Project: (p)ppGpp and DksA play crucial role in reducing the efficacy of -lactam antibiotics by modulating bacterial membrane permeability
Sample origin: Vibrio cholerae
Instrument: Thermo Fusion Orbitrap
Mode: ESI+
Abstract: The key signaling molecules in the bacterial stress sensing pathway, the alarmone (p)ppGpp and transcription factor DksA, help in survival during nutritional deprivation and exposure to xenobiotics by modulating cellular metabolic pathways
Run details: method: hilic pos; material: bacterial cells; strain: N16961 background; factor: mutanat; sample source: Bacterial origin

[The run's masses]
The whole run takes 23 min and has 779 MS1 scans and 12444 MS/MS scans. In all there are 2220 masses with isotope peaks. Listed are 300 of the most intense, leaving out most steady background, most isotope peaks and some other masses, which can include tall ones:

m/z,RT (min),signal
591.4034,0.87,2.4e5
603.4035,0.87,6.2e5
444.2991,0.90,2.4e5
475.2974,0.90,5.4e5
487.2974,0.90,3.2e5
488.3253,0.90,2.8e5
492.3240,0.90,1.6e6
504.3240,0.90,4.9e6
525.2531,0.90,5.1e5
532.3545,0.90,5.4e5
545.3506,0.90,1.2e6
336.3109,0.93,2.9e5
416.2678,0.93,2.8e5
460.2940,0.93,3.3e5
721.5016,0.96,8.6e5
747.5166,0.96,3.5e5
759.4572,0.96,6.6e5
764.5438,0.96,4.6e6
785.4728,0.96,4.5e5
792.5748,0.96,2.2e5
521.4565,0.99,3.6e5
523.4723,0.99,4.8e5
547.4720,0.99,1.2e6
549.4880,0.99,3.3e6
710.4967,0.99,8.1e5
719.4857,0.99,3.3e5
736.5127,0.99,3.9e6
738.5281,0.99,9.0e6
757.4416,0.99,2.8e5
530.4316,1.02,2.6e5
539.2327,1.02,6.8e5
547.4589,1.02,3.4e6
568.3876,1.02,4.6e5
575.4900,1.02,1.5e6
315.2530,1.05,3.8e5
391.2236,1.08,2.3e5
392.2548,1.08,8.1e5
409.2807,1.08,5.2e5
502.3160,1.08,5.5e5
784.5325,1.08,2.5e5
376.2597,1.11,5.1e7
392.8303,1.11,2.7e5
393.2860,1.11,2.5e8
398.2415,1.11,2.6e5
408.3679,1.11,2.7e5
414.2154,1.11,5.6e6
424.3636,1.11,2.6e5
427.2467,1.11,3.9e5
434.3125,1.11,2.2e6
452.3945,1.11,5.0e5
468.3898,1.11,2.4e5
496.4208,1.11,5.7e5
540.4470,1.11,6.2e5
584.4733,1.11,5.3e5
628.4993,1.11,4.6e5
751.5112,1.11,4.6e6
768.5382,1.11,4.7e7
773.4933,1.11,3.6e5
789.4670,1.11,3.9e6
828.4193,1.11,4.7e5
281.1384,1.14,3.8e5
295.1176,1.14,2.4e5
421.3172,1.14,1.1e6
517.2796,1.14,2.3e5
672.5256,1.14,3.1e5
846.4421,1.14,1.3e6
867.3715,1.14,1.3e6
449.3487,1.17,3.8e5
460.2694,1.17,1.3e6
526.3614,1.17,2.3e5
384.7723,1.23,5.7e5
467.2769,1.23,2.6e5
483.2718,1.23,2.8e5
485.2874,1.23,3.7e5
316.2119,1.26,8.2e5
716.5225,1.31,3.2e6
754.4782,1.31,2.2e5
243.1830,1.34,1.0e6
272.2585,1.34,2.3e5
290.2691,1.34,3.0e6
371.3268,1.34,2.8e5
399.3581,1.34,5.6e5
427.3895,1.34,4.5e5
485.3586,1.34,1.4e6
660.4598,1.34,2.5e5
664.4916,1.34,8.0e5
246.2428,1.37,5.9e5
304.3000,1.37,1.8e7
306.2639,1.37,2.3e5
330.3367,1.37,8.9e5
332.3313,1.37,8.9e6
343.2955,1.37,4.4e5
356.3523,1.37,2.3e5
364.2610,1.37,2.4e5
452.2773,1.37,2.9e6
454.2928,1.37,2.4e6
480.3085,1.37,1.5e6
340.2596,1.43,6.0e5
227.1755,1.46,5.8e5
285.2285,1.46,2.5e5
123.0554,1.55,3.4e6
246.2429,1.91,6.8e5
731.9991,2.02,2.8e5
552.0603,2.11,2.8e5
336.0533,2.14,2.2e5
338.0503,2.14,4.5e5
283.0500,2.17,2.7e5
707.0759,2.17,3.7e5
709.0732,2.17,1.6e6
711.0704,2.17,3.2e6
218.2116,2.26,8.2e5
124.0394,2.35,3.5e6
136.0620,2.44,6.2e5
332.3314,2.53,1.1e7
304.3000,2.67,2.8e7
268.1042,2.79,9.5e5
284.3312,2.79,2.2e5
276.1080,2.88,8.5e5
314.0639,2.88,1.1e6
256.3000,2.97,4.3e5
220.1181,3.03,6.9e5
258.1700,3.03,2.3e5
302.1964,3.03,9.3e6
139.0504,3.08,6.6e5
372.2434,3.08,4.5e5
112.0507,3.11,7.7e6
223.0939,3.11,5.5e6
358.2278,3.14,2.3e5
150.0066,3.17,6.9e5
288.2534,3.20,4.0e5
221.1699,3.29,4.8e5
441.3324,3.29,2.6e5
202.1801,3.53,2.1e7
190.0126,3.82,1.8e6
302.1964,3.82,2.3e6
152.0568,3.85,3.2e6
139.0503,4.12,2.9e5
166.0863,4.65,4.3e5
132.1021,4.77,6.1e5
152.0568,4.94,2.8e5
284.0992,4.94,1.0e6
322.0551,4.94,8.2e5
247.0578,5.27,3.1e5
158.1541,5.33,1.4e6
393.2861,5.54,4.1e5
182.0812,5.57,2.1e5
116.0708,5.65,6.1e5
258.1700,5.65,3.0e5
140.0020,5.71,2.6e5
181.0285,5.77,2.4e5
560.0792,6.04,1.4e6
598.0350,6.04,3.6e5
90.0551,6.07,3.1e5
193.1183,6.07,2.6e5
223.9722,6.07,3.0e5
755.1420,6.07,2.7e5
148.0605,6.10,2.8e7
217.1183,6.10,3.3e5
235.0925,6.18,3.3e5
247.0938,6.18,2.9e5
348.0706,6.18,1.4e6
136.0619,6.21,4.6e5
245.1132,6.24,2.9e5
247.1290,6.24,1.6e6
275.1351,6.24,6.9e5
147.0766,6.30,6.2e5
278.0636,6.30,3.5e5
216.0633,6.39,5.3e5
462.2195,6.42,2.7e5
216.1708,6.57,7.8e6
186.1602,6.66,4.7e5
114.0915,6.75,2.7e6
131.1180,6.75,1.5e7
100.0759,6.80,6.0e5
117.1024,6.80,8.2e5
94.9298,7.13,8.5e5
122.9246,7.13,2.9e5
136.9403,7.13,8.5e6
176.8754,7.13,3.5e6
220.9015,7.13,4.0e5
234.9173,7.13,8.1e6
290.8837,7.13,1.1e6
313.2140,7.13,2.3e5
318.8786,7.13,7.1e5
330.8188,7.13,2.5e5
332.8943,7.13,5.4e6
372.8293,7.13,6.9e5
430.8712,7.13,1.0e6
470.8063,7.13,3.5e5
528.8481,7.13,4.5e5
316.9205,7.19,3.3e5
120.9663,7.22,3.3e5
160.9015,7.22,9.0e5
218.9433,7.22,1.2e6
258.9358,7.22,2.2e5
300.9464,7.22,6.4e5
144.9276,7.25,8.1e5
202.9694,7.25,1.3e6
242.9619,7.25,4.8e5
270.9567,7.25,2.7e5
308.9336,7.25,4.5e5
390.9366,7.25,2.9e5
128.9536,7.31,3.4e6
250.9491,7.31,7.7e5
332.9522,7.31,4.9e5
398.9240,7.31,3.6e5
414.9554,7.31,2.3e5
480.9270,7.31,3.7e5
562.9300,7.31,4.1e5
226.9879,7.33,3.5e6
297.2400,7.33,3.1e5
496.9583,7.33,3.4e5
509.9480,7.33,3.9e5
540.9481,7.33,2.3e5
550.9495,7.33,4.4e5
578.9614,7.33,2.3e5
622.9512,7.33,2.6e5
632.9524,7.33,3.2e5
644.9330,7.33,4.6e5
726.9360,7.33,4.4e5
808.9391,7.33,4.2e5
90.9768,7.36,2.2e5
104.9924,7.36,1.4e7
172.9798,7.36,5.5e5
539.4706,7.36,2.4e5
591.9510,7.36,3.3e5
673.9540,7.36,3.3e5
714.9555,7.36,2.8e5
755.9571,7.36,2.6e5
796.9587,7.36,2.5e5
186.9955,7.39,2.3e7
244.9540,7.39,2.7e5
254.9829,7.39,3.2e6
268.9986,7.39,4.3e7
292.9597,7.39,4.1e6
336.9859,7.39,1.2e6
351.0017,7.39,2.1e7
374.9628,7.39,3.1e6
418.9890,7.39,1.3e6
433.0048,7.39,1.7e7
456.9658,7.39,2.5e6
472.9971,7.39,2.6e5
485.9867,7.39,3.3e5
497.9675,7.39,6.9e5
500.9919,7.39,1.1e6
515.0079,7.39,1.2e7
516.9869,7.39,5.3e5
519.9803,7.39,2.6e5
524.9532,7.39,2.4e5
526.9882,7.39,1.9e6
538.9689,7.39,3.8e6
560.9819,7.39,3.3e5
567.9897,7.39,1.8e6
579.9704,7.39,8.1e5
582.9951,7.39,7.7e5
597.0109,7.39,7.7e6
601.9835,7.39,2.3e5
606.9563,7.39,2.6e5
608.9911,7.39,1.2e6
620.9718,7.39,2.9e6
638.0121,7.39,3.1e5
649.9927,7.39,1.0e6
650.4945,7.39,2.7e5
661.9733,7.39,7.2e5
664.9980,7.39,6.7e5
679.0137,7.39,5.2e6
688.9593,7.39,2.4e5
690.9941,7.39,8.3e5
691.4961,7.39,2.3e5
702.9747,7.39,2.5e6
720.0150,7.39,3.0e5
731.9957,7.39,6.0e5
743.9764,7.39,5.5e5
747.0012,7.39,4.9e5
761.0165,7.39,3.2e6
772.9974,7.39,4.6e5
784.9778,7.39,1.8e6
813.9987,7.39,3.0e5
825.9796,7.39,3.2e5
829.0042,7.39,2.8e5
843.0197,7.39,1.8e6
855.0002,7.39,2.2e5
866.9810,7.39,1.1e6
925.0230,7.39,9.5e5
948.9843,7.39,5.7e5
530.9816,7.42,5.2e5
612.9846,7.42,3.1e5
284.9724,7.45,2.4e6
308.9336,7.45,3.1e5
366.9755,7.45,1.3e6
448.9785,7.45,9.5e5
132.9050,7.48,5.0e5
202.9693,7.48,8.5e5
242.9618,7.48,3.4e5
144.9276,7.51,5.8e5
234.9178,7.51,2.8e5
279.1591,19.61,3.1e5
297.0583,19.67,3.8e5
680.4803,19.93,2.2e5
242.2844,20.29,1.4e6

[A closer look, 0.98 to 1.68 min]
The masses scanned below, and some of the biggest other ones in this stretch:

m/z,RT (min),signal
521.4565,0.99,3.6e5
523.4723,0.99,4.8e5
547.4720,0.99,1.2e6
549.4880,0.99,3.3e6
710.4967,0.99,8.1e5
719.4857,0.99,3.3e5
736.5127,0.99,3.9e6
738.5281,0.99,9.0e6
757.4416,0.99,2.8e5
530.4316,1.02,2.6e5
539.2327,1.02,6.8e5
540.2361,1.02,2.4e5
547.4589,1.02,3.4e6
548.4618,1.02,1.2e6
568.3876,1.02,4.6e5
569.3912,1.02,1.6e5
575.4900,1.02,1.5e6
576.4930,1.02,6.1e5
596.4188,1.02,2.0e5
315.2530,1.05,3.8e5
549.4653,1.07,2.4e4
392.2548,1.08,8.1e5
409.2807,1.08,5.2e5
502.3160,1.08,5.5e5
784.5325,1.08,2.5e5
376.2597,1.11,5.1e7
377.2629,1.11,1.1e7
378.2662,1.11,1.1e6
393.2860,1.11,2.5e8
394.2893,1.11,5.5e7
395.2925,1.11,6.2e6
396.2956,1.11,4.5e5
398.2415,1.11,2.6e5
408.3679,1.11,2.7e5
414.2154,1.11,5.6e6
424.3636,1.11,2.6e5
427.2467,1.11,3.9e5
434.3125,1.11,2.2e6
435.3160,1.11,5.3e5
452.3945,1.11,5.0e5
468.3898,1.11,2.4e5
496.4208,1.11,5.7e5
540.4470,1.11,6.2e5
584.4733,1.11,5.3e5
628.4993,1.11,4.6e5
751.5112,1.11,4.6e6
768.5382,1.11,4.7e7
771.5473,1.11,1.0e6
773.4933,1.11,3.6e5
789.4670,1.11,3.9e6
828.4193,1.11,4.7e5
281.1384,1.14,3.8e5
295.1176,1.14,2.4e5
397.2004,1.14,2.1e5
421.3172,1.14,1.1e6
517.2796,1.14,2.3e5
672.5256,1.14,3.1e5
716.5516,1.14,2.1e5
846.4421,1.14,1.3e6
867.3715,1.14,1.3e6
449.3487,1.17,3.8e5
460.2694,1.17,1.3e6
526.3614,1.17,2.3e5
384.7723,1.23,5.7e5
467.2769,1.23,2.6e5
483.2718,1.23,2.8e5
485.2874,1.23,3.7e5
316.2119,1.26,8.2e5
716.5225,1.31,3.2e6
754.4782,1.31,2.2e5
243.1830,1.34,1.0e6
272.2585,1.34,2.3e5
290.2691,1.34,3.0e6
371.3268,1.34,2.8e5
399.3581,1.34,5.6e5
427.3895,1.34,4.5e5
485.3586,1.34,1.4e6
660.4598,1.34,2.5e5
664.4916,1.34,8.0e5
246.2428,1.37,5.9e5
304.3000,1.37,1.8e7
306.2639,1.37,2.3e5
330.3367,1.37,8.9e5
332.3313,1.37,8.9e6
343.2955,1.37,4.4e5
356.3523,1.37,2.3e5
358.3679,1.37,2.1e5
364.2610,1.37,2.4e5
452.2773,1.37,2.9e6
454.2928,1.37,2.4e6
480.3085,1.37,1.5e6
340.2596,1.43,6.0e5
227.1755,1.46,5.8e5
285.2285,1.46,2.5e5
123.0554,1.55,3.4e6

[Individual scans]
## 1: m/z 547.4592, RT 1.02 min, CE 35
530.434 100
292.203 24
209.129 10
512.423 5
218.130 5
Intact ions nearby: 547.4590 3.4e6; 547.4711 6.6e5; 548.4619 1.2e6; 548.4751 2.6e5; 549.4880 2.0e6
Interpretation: Tentative composition C32H59N4O3+. Confidence 0.82.
Peaks:
  m/z 209.129 C11H17N2O2+
  m/z 218.130 C12H16N3O+
  m/z 292.203 C16H26N3O2+
  m/z 512.423 C32H54N3O2+ (H2O + NH3 lost)
  m/z 530.434 C32H56N3O3+ (NH3 lost)

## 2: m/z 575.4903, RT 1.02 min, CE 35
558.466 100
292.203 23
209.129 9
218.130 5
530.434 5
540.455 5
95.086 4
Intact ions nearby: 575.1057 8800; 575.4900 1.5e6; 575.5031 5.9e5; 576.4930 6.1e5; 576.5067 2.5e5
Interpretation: Composition C34H63N4O3+; not identified further. Confidence 0.92.
Peaks:
  m/z 95.086 C7H11+
  m/z 209.129 C11H17N2O2+
  m/z 218.130 C12H16N3O+
  m/z 292.203 C16H26N3O2+
  m/z 530.434 C32H56N3O3+ (C2H7N lost)
  m/z 540.455 C34H58N3O2+ (H2O + NH3 lost)
  m/z 558.466 C34H60N3O3+ (NH3 lost)

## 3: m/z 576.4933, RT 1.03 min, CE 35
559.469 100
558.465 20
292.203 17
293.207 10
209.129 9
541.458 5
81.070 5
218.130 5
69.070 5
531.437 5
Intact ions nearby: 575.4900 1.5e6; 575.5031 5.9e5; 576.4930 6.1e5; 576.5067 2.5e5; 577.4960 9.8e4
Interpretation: Composition C34H63N4O3+; not identified further. What was isolated is the M+1 isotope of that ion.

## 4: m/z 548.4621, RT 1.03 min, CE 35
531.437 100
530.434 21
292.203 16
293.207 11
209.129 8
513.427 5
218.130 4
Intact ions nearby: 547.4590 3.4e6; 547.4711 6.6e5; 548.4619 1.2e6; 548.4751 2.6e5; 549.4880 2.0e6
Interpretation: Tentative composition C32H59N4O3+. What was isolated is the M+1 isotope of that ion.

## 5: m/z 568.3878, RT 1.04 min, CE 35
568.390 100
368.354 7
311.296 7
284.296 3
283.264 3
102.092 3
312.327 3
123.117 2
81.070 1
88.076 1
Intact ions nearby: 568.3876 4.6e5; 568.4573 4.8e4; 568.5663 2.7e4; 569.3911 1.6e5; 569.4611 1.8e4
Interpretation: Elutes with scan 1, and the two masses fit one molecule, C32H55N3O3, as [M+NH4]+ there and [M+K]+ here. That would make the ion C32H55KN3O3+.
Peaks:
  m/z 81.070 C6H9+
  m/z 88.076 C4H10NO+
  m/z 102.092 C5H12NO+
  m/z 123.117 C9H15+
  m/z 283.264 C18H35O2+
  m/z 284.296 C18H38NO+
  m/z 311.296 C20H39O2+
  m/z 312.327 C20H42NO+
  m/z 368.354 C23H46NO2+
  m/z 568.390 C32H55KN3O3+ (precursor)

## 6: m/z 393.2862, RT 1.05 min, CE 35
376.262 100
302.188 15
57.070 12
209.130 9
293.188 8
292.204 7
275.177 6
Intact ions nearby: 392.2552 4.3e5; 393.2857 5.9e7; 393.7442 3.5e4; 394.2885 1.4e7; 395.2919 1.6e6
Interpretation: Tentatively CC(C)(C)C(=O)Nc1cc(NC(=O)C(C)(C)C)cc(NC(=O)C(C)(C)C)c1 (C21H33N3O3, [M+NH4]+). Confidence 0.65. Likely class: Benzene and substituted derivatives.
Candidates for C21H33N3O3 [M+NH4]+, with the chance of each:
  CC(C)(C)C(=O)Nc1cc(NC(=O)C(C)(C)C)cc(NC(=O)C(C)(C)C)c1: 65%
  N-[3,5-bis(2-methylbutanoylamino)phenyl]-2-methylbutanamide, CCC(C)C(=O)Nc1cc(NC(=O)C(C)CC)cc(NC(=O)C(C)CC)c1: 5%
  something else: 30%
Peaks:
  m/z 57.070 C4H9+
  m/z 209.130 C11H17N2O2+
  m/z 275.177 C16H23N2O2+
  m/z 292.204 C16H26N3O2+
  m/z 293.188 C16H25N2O3+
  m/z 302.188 C19H26O3+•
  m/z 376.262 C21H34N3O3+ (NH3 lost)

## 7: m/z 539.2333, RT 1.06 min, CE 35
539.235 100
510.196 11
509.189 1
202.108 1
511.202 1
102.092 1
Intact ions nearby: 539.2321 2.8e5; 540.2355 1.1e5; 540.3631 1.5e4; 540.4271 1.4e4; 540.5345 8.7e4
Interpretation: [M+H]+ of C36H30N2O3; a weak lead is CCN(c1ccc(C)cc1)c1ccc2c(c1)Oc1cc(C)c(Nc3ccccc3)cc1C21OC(=O)c2ccccc21 or something close to it. Confidence 0.51. Likely class: Benzopyrans.
Candidates for C36H30N2O3 [M+H]+, with the chance of each:
  CCN(c1ccc(C)cc1)c1ccc2c(c1)Oc1cc(C)c(Nc3ccccc3)cc1C21OC(=O)c2ccccc21: 29%
  CCN(c1ccc(C)cc1)c1ccc2c(c1)Oc1ccc(Nc3ccc(C)cc3)cc1C21OC(=O)c2ccccc21: 6%
  something else: 65%
Peaks:
  m/z 102.092 C5H12NO+
  m/z 509.189 C34H25N2O3+ (C2H6 lost)
  m/z 510.196 C34H26N2O3+•
  m/z 539.235 C36H31N2O3+ (precursor)

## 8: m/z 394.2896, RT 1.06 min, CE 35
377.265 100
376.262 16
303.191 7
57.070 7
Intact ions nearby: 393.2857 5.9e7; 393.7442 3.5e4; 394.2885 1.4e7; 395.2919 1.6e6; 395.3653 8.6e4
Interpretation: Tentative composition C21H37N4O3+. What was isolated is the M+1 isotope of that ion.

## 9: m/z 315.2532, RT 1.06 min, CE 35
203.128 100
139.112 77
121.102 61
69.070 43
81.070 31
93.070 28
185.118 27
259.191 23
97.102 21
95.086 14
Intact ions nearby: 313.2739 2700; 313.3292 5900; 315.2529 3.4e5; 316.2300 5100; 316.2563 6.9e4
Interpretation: Level 2: Dibutyl sebacate | C18H34O4 | [M+H]+ | CCCCOC(=O)CCCCCCCCC(=O)OCCCC. Compound class: Fatty Acyls.
Peaks:
  m/z 69.070 C5H9+
  m/z 81.070 C6H9+
  m/z 93.070 C7H9+
  m/z 95.086 C7H11+
  m/z 97.102 C7H13+
  m/z 121.102 C9H13+
  m/z 139.112 C9H15O+
  m/z 185.118 C10H17O3+
  m/z 203.128 C10H19O4+
  m/z 259.191 C14H27O4+ (C4H8 lost)

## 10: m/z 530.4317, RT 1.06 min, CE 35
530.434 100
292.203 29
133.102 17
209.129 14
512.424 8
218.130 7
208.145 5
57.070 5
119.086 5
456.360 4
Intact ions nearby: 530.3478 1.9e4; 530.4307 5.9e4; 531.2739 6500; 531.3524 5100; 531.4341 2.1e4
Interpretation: Elutes with scan 5, and the two masses fit one molecule, C32H55N3O3, as [M+K]+ there and [M+H]+ here. The ion is then C32H56N3O3+.
Peaks:
  m/z 57.070 C4H9+
  m/z 119.086 C9H11+
  m/z 133.102 C10H13+
  m/z 208.145 C11H18N3O+
  m/z 209.129 C11H17N2O2+
  m/z 218.130 C12H16N3O+
  m/z 292.203 C16H26N3O2+
  m/z 456.360 C28H46N3O2+ (C4H10O lost)
  m/z 512.424 C32H54N3O2+ (H2O lost)
  m/z 530.434 C32H56N3O3+ (precursor)

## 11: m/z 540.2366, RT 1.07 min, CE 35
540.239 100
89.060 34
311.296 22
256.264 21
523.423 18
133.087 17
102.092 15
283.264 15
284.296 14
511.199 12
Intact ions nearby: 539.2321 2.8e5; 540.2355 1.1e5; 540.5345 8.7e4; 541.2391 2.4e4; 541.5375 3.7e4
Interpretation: Tentative composition C36H31N2O3+. What was isolated is the M+1 isotope of that ion. The spectrum may be mixed.

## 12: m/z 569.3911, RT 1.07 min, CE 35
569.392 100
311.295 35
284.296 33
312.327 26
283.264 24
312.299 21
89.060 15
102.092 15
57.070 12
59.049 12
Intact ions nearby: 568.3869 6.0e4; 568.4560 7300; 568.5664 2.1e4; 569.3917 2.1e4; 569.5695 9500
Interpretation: No confident formula. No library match.

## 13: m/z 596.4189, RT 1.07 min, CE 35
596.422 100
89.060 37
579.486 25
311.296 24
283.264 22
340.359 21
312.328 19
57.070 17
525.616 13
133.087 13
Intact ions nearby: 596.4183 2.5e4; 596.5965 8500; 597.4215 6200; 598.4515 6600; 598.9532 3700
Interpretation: Tentative composition C34H59KN3O3+. This ion alone may not settle the call. Confidence 0.74.
Peaks:
  m/z 57.070 C4H9+
  m/z 283.264 C18H35O2+
  m/z 311.296 C20H39O2+
  m/z 312.328 C20H42NO+
  m/z 340.359 C22H46NO+
  m/z 596.422 C34H59KN3O3+ (precursor)

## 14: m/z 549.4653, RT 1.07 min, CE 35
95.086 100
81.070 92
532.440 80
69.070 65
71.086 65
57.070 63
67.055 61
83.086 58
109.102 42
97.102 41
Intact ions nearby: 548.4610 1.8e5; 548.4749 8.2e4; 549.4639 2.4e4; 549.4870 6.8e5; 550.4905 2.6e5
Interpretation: Tentative composition C32H59N4O3+. What was isolated is the M+2 isotope of that ion. Confidence 0.68. The spectrum may be mixed.

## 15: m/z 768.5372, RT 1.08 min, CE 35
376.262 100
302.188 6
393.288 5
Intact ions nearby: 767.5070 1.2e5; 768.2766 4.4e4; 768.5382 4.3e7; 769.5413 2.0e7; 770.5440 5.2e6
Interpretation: Appears at about the same time as scan 6, and the two masses fit one molecule, C21H33N3O3, as [M+NH4]+ there and [2M+NH4]+ here. Tentatively CC(C)(C)C(=O)Nc1cc(NC(=O)C(C)(C)C)cc(NC(=O)C(C)(C)C)c1 (C21H33N3O3, [2M+NH4]+). Confidence 0.53. Likely class: Benzene and substituted derivatives. This ion alone may not settle the call.
Peaks:
  m/z 302.188 C17H24N3O2+
  m/z 376.262 C21H34N3O3+
  m/z 393.288 C21H37N4O3+

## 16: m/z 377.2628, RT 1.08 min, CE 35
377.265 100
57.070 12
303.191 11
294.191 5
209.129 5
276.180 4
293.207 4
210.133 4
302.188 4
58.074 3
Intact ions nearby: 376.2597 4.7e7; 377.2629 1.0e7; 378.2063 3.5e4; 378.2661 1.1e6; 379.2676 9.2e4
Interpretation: Composition C21H34N3O3+; not identified further. What was isolated is the M+1 isotope of that ion.

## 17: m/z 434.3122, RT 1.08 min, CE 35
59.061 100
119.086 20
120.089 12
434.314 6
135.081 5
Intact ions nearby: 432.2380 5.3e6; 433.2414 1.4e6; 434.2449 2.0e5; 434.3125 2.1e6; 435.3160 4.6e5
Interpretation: Composition C23H40N5O3+; not identified further. This ion alone may not settle the call. Confidence 0.95.
Peaks:
  m/z 59.061 C2H7N2+
  m/z 119.086 C9H11+
  m/z 135.081 C9H11O+
  m/z 434.314 C23H40N5O3+ (precursor)

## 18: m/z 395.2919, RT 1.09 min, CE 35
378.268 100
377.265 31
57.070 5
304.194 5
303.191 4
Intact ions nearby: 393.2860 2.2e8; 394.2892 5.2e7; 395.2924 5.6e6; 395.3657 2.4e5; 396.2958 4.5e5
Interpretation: Precursor loses NH3 to 378.268. No confident formula. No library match.

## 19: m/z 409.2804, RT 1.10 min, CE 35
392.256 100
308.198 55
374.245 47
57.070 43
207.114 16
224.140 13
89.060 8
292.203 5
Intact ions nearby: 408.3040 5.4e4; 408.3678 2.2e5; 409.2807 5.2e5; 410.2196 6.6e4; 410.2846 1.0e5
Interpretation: Tentative composition C21H37N4O4+. Confidence 0.89.
Candidates for C21H33N3O4 [M+NH4]+, with the chance of each:
  CC(C)(C)C(=O)Nc1cc(NC(=O)C(C)(C)C)c(O)c(NC(=O)C(C)(C)C)c1 (in silico): 17%
  something else: 83%
Peaks:
  m/z 57.070 C4H9+
  m/z 207.114 C11H15N2O2+
  m/z 224.140 C11H18N3O2+
  m/z 292.203 C16H26N3O2+
  m/z 308.198 C16H26N3O3+
  m/z 374.245 C21H32N3O3+ (H2O + NH3 lost)
  m/z 392.256 C21H34N3O4+ (NH3 lost)

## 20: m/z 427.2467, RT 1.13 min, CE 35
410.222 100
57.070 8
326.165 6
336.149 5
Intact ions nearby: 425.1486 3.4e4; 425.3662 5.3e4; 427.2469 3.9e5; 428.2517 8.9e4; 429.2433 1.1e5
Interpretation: Precursor loses NH3 to 410.222. Candidate ion formulas, none certain: C25H32N4NaO+ 0.14. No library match.

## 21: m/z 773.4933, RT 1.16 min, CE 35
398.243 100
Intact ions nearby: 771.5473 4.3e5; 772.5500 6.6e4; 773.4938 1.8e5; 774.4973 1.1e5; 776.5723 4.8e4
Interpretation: Comes out with scan 6, and together they fit one molecule, C21H33N3O3, as [M+NH4]+ there and [2M+Na]+ here. Tentatively CC(C)(C)C(=O)Nc1cc(NC(=O)C(C)(C)C)cc(NC(=O)C(C)(C)C)c1 (C21H33N3O3, [2M+Na]+). Confidence 0.65. Likely class: Benzene and substituted derivatives. This ion alone may not settle the call.

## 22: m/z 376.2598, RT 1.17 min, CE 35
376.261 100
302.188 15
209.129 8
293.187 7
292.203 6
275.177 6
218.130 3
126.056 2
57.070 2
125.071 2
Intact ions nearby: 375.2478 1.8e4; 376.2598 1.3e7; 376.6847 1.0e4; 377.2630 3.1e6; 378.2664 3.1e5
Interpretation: Elutes with scan 6, and the two masses fit one molecule, C21H33N3O3, as [M+NH4]+ there and [M+H]+ here. That would make the ion C21H34N3O3+.
Peaks:
  m/z 57.070 C4H9+
  m/z 125.071 C6H9N2O+
  m/z 126.056 C6H8NO2+
  m/z 209.129 C11H17N2O2+
  m/z 218.130 C12H16N3O+
  m/z 275.177 C16H23N2O2+
  m/z 292.203 C16H26N3O2+ (C5H8O lost)
  m/z 293.187 C16H25N2O3+ (C5H9N lost)
  m/z 302.188 C17H24N3O2+ (C4H10O lost)
  m/z 376.261 C21H34N3O3+ (precursor)

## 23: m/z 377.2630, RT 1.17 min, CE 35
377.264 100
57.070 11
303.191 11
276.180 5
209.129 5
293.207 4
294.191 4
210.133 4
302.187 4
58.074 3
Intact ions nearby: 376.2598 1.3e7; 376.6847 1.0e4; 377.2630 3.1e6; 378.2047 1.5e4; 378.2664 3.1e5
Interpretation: Composition C21H34N3O3+; not identified further. What was isolated is the M+1 isotope of that ion.

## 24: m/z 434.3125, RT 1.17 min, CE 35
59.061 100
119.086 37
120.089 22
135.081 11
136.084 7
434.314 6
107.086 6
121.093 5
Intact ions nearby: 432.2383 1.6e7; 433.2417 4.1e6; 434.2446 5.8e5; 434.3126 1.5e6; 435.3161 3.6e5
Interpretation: Composition C23H40N5O3+; not identified further. This ion alone may not settle the call. Confidence 0.95.
Peaks:
  m/z 59.061 C2H7N2+
  m/z 107.086 C8H11+
  m/z 119.086 C9H11+
  m/z 135.081 C9H11O+
  m/z 434.314 C23H40N5O3+ (precursor)

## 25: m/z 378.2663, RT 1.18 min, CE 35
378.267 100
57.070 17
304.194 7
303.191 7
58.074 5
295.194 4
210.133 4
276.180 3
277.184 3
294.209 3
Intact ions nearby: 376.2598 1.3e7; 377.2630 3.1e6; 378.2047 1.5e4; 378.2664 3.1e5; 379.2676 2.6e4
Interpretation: Tentatively CC(C)(C)C(=O)Nc1cc(NC(=O)C(C)(C)C)cc(NC(=O)C(C)(C)C)c1 (C21H33N3O3, [M+H]+). Confidence 0.64. Likely class: Benzene and substituted derivatives. What was isolated is the M+2 isotope of that ion.

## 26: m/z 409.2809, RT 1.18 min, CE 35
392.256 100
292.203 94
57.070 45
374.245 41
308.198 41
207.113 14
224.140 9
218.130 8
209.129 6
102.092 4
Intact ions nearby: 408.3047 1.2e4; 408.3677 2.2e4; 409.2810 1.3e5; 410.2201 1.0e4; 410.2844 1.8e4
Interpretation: Tentative composition C21H37N4O4+. Confidence 0.74.
Peaks:
  m/z 57.070 C4H9+
  m/z 102.092 C5H12NO+
  m/z 207.113 C11H15N2O2+
  m/z 209.129 C11H17N2O2+
  m/z 218.130 C12H16N3O+
  m/z 224.140 C11H18N3O2+
  m/z 292.203 C16H26N3O2+
  m/z 308.198 C16H26N3O3+
  m/z 374.245 C21H32N3O3+ (H2O + NH3 lost)
  m/z 392.256 C21H34N3O4+ (NH3 lost)

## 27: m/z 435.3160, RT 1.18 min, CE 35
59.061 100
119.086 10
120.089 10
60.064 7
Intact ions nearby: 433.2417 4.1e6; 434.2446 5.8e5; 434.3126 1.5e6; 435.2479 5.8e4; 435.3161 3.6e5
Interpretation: No confident formula. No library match.

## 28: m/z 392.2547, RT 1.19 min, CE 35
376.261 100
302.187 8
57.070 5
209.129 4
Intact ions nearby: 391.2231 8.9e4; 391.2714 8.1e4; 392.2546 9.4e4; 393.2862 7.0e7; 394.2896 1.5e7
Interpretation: Appears at about the same time as scan 19, which has this ion among its fragments, so it may be a piece formed before the scan. Without that clue: Tentative composition C21H34N3O4+. The spectrum may be mixed.

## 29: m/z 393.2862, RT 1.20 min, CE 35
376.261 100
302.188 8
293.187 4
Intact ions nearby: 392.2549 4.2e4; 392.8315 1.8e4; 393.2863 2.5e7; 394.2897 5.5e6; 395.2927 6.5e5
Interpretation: Tentatively CC(C)(C)C(=O)Nc1cc(NC(=O)C(C)(C)C)cc(NC(=O)C(C)(C)C)c1 (C21H33N3O3, [M+NH4]+). Confidence 0.66. Likely class: Benzene and substituted derivatives.
Candidates for C21H33N3O3 [M+NH4]+, with the chance of each:
  CC(C)(C)C(=O)Nc1cc(NC(=O)C(C)(C)C)cc(NC(=O)C(C)(C)C)c1: 66%
  N-[3,5-bis(2-methylbutanoylamino)phenyl]-2-methylbutanamide, CCC(C)C(=O)Nc1cc(NC(=O)C(C)CC)cc(NC(=O)C(C)CC)c1: 5%
  something else: 29%
Peaks:
  m/z 293.187 C16H25N2O3+
  m/z 376.261 C21H34N3O3+ (NH3 lost)

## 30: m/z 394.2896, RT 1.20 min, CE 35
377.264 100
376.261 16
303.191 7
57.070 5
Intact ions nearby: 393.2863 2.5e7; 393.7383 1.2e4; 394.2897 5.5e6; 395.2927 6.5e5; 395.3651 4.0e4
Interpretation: Tentative composition C21H37N4O3+. What was isolated is the M+1 isotope of that ion.

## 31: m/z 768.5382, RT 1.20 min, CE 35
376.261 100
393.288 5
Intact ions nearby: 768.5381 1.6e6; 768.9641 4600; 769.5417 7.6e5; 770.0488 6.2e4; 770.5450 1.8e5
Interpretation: Comes out with scan 6, and the two masses fit one molecule, C21H33N3O3, as [M+NH4]+ there and [2M+NH4]+ here. Tentatively CC(C)(C)C(=O)Nc1cc(NC(=O)C(C)(C)C)cc(NC(=O)C(C)(C)C)c1 (C21H33N3O3, [2M+NH4]+). Confidence 0.55. Likely class: Benzene and substituted derivatives. This ion alone may not settle the call.
Peaks:
  m/z 376.261 C21H34N3O3+
  m/z 393.288 C21H37N4O3+

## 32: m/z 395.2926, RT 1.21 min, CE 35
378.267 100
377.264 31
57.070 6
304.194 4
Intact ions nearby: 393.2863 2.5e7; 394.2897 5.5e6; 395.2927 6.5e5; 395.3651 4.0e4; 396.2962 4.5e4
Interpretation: Tentative composition C21H37N4O3+. What was isolated is the M+2 isotope of that ion.

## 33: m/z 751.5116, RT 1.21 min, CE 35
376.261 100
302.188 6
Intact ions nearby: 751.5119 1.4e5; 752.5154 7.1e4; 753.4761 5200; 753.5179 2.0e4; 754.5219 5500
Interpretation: Elutes with scan 6, and together they fit one molecule, C21H33N3O3, as [M+NH4]+ there and [2M+H]+ here. The ion is then C42H67N6O6+.
Peaks:
  m/z 302.188 C17H24N3O2+
  m/z 376.261 C21H34N3O3+

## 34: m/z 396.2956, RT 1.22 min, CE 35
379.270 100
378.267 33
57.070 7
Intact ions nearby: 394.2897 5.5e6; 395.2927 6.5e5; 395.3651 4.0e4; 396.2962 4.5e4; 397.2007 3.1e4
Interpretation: Precursor loses NH3 to 379.270. No confident formula. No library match.

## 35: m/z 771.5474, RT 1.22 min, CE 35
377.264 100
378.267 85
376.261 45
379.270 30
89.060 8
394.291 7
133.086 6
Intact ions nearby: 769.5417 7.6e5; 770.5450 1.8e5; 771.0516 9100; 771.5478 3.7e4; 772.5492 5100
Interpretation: No confident formula. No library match.

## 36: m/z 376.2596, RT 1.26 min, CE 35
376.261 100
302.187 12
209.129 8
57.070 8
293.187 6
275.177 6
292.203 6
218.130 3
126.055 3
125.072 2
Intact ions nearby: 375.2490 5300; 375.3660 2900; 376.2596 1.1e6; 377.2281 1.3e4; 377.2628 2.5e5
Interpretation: This mass peaks at the same time as that of scan 6, and together they fit one molecule, C21H33N3O3, as [M+NH4]+ there and [M+H]+ here. So this ion is probably C21H34N3O3+.
Peaks:
  m/z 57.070 C4H9+
  m/z 125.072 C6H9N2O+
  m/z 126.055 C6H8NO2+
  m/z 209.129 C11H17N2O2+
  m/z 218.130 C12H16N3O+
  m/z 275.177 C16H23N2O2+
  m/z 292.203 C16H26N3O2+ (C5H8O lost)
  m/z 293.187 C16H25N2O3+ (C5H9N lost)
  m/z 302.187 C17H24N3O2+ (C4H10O lost)
  m/z 376.261 C21H34N3O3+ (precursor)

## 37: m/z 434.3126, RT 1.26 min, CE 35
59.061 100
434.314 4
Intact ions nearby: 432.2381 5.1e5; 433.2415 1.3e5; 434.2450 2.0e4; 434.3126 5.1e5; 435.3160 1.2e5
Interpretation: Composition C23H40N5O3+; not identified further. This ion alone may not settle the call. Confidence 0.95.
Peaks:
  m/z 59.061 C2H7N2+
  m/z 434.314 C23H40N5O3+ (precursor)

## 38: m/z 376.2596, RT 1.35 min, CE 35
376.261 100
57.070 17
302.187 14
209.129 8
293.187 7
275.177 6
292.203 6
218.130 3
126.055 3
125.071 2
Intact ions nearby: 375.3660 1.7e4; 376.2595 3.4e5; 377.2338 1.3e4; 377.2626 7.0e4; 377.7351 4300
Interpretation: This mass peaks at the same time as that of scan 6, and the two masses fit one molecule, C21H33N3O3, as [M+NH4]+ there and [M+H]+ here. The ion is then C21H34N3O3+.
Peaks:
  m/z 57.070 C4H9+
  m/z 125.071 C6H9N2O+
  m/z 126.055 C6H8NO2+
  m/z 209.129 C11H17N2O2+
  m/z 218.130 C12H16N3O+
  m/z 275.177 C16H23N2O2+
  m/z 292.203 C16H26N3O2+ (C5H8O lost)
  m/z 293.187 C16H25N2O3+ (C5H9N lost)
  m/z 302.187 C17H24N3O2+ (C4H10O lost)
  m/z 376.261 C21H34N3O3+ (precursor)

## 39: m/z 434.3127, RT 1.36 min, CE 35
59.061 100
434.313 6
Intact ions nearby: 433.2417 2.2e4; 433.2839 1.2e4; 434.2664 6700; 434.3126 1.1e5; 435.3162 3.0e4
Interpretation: Composition C23H40N5O3+; not identified further. This ion alone may not settle the call. Confidence 0.93.
Peaks:
  m/z 59.061 C2H7N2+
  m/z 434.313 C23H40N5O3+ (precursor)

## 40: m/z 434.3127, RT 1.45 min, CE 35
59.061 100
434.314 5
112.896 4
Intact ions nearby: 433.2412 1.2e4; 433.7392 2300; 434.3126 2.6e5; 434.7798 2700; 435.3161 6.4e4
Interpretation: Composition C23H40N5O3+; not identified further. This ion alone may not settle the call. Confidence 0.91.
Peaks:
  m/z 59.061 C2H7N2+
  m/z 434.314 C23H40N5O3+ (precursor)

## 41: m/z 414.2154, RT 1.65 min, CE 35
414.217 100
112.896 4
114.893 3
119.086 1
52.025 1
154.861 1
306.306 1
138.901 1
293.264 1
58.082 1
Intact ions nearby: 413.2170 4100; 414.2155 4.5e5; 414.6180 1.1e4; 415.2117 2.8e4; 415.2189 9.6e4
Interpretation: This mass peaks at the same time as that of scan 6, and together they fit one molecule, C21H33N3O3, as [M+NH4]+ there and [M+K]+ here. That would make the ion C21H33KN3O3+.

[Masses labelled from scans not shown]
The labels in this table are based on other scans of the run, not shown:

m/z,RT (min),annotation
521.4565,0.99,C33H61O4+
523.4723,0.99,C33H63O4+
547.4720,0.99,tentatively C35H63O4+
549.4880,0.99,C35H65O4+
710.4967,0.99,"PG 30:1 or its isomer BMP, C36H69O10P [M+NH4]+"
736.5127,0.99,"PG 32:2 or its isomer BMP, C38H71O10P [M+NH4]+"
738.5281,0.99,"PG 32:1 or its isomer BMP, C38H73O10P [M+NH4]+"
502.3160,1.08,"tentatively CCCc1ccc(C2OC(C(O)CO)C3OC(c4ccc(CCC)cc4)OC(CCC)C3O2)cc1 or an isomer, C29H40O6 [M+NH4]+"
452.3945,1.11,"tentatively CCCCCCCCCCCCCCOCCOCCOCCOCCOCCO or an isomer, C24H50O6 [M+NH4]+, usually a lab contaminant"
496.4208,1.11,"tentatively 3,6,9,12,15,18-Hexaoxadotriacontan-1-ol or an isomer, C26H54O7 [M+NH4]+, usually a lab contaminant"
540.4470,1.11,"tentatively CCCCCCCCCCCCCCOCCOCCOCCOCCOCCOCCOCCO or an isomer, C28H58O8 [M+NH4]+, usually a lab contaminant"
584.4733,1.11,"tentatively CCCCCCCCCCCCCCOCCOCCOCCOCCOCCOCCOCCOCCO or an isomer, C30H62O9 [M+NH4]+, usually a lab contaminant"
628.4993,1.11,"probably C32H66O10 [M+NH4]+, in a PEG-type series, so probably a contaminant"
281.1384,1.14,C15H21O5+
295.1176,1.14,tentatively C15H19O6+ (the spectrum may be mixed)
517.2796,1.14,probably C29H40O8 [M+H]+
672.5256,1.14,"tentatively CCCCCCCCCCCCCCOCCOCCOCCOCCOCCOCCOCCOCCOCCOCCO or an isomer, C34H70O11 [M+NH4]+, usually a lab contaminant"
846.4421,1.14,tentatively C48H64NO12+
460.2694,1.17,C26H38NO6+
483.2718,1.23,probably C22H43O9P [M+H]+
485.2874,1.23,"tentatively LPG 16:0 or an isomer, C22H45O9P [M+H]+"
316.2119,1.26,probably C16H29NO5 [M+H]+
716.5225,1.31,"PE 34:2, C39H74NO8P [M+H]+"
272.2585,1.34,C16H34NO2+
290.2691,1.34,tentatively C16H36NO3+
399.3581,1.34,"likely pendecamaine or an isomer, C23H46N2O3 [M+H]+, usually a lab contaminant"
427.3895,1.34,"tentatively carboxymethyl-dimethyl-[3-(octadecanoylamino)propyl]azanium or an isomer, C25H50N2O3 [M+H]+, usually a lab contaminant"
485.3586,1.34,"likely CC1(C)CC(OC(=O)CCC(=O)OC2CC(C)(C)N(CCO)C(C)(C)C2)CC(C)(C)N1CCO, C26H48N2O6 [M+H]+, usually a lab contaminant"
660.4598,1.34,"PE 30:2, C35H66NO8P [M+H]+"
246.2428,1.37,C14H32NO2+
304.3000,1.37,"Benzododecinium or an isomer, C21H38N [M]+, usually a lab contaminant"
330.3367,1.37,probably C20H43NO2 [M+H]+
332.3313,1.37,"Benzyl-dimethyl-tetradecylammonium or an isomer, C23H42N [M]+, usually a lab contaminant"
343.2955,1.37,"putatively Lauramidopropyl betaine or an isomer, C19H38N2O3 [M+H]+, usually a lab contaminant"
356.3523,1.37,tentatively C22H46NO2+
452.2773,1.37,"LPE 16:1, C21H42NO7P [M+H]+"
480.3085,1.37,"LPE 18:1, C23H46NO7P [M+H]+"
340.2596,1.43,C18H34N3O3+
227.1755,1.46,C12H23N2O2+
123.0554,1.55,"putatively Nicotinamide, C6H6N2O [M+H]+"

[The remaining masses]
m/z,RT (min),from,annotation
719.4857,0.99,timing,probably [M+H]+ of the molecule that gives 736.5127 (PG 32:2 or its isomer BMP)
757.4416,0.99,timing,probably [M+K]+ of the molecule that gives 736.5127 (PG 32:2 or its isomer BMP)
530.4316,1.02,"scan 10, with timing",probably [M+H]+ of the molecule that gives 568.3876 (C32H55N3O3)
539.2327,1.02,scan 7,"tentatively CCN(c1ccc(C)cc1)c1ccc2c(c1)Oc1cc(C)c(Nc3ccccc3)cc1C21OC(=O)c2ccccc21 or an isomer, C36H30N2O3 [M+H]+, usually a lab contaminant"
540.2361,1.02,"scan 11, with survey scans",probably an isotope peak of 539.2327
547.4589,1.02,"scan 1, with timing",probably [M+NH4]+ of the molecule that gives 568.3876 (C32H55N3O3)
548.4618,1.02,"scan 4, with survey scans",probably an isotope peak of 547.4589
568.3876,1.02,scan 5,probably C32H55N3O3 [M+K]+
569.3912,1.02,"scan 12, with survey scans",probably an isotope peak of 568.3876
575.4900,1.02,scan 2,C34H63N4O3+
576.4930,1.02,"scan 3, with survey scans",probably an isotope peak of 575.4900
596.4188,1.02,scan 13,tentatively C34H59KN3O3+
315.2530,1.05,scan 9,"putatively Dibutyl sebacate, C18H34O4 [M+H]+, usually a lab contaminant"
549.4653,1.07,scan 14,perhaps an isotope peak of C32H59N4O3+
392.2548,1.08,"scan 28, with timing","C21H34N3O4+, probably an in-source fragment of the molecule that gives 409.2807 (tentatively C21H37N4O4+)"
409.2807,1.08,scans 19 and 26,tentatively C21H37N4O4+
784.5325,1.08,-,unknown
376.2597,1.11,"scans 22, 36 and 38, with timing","probably [M+H]+ of the molecule that gives 393.2860 (C21H33N3O3), usually a lab contaminant"
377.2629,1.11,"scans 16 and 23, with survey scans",probably an isotope peak of 376.2597
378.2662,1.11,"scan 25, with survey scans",probably an isotope peak of 376.2597
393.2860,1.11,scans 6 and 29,"tentatively CC(C)(C)C(=O)Nc1cc(NC(=O)C(C)(C)C)cc(NC(=O)C(C)(C)C)c1, C21H33N3O3 [M+NH4]+, usually a lab contaminant"
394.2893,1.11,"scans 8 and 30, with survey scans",probably an isotope peak of 393.2860
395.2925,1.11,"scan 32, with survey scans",probably an isotope peak of 393.2860
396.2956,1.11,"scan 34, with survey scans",probably an isotope peak of 393.2860
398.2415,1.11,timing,"probably [M+Na]+ of the molecule that gives 393.2860 (C21H33N3O3), usually a lab contaminant"
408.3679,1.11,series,"probably an ethoxylated polymer, one of a series with steps of C2H4O"
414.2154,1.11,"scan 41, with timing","probably [M+K]+ of the molecule that gives 393.2860 (C21H33N3O3), usually a lab contaminant"
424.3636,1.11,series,"probably an ethoxylated polymer, one of a series with steps of C2H4O"
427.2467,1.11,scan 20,unknown
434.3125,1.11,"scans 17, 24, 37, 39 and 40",probably C23H40N5O3+
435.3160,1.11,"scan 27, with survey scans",probably an isotope peak of 434.3125
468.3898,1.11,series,"probably an ethoxylated polymer, one of a series with steps of C2H4O"
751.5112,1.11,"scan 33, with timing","probably [2M+H]+ of the molecule that gives 393.2860 (C21H33N3O3), usually a lab contaminant"
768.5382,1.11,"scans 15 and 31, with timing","probably [2M+NH4]+ of the molecule that gives 393.2860 (C21H33N3O3), usually a lab contaminant"
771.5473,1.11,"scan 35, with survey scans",probably an isotope peak of 768.5382
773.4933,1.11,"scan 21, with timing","probably [2M+Na]+ of the molecule that gives 393.2860 (C21H33N3O3), usually a lab contaminant"
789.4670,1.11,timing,"probably [2M+K]+ of the molecule that gives 393.2860 (C21H33N3O3), usually a lab contaminant"
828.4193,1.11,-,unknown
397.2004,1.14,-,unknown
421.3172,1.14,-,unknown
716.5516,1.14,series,"probably an ethoxylated polymer, one of a series with steps of C2H4O"
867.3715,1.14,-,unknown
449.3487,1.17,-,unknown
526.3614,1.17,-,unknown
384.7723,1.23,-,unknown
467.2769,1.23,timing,probably [M+H-H2O]+ of the molecule that gives 485.2874 (tentatively LPG 16:0 or an isomer)
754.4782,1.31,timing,probably [M+K]+ of the molecule that gives 716.5225 (PE 34:2)
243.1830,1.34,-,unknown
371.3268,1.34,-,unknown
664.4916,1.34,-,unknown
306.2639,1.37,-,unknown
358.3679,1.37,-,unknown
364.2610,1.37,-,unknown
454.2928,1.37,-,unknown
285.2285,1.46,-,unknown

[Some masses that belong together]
- At 0.99 min, 3 masses probably come from one molecule, PG 32:2 or its isomer BMP (C38H71O10P): 736.5127 [M+NH4]+, 719.4857 [M+H]+ and 757.4416 [M+K]+.
- At 1.02 min, 3 masses probably come from one molecule, C32H55N3O3: 568.3876 [M+K]+, 530.4316 [M+H]+ and 547.4589 [M+NH4]+.
- At 1.11 min, 8 masses probably come from one molecule, tentatively CC(C)(C)C(=O)Nc1cc(NC(=O)C(C)(C)C)cc(NC(=O)C(C)(C)C)c1 (C21H33N3O3), usually a lab contaminant: 393.2860 [M+NH4]+, 376.2597 [M+H]+, 398.2415 [M+Na]+, 414.2154 [M+K]+, 751.5112 [2M+H]+, 773.4933 [2M+Na]+, 768.5382 [2M+NH4]+ and 789.4670 [2M+K]+.
- At 1.23 min, 2 masses probably come from one molecule, tentatively LPG 16:0 or an isomer (C22H45O9P): 485.2874 [M+H]+ and 467.2769 [M+H-H2O]+.
- At 1.31 min, 2 masses probably come from one molecule, PE 34:2 (C39H74NO8P): 716.5225 [M+H]+ and 754.4782 [M+K]+.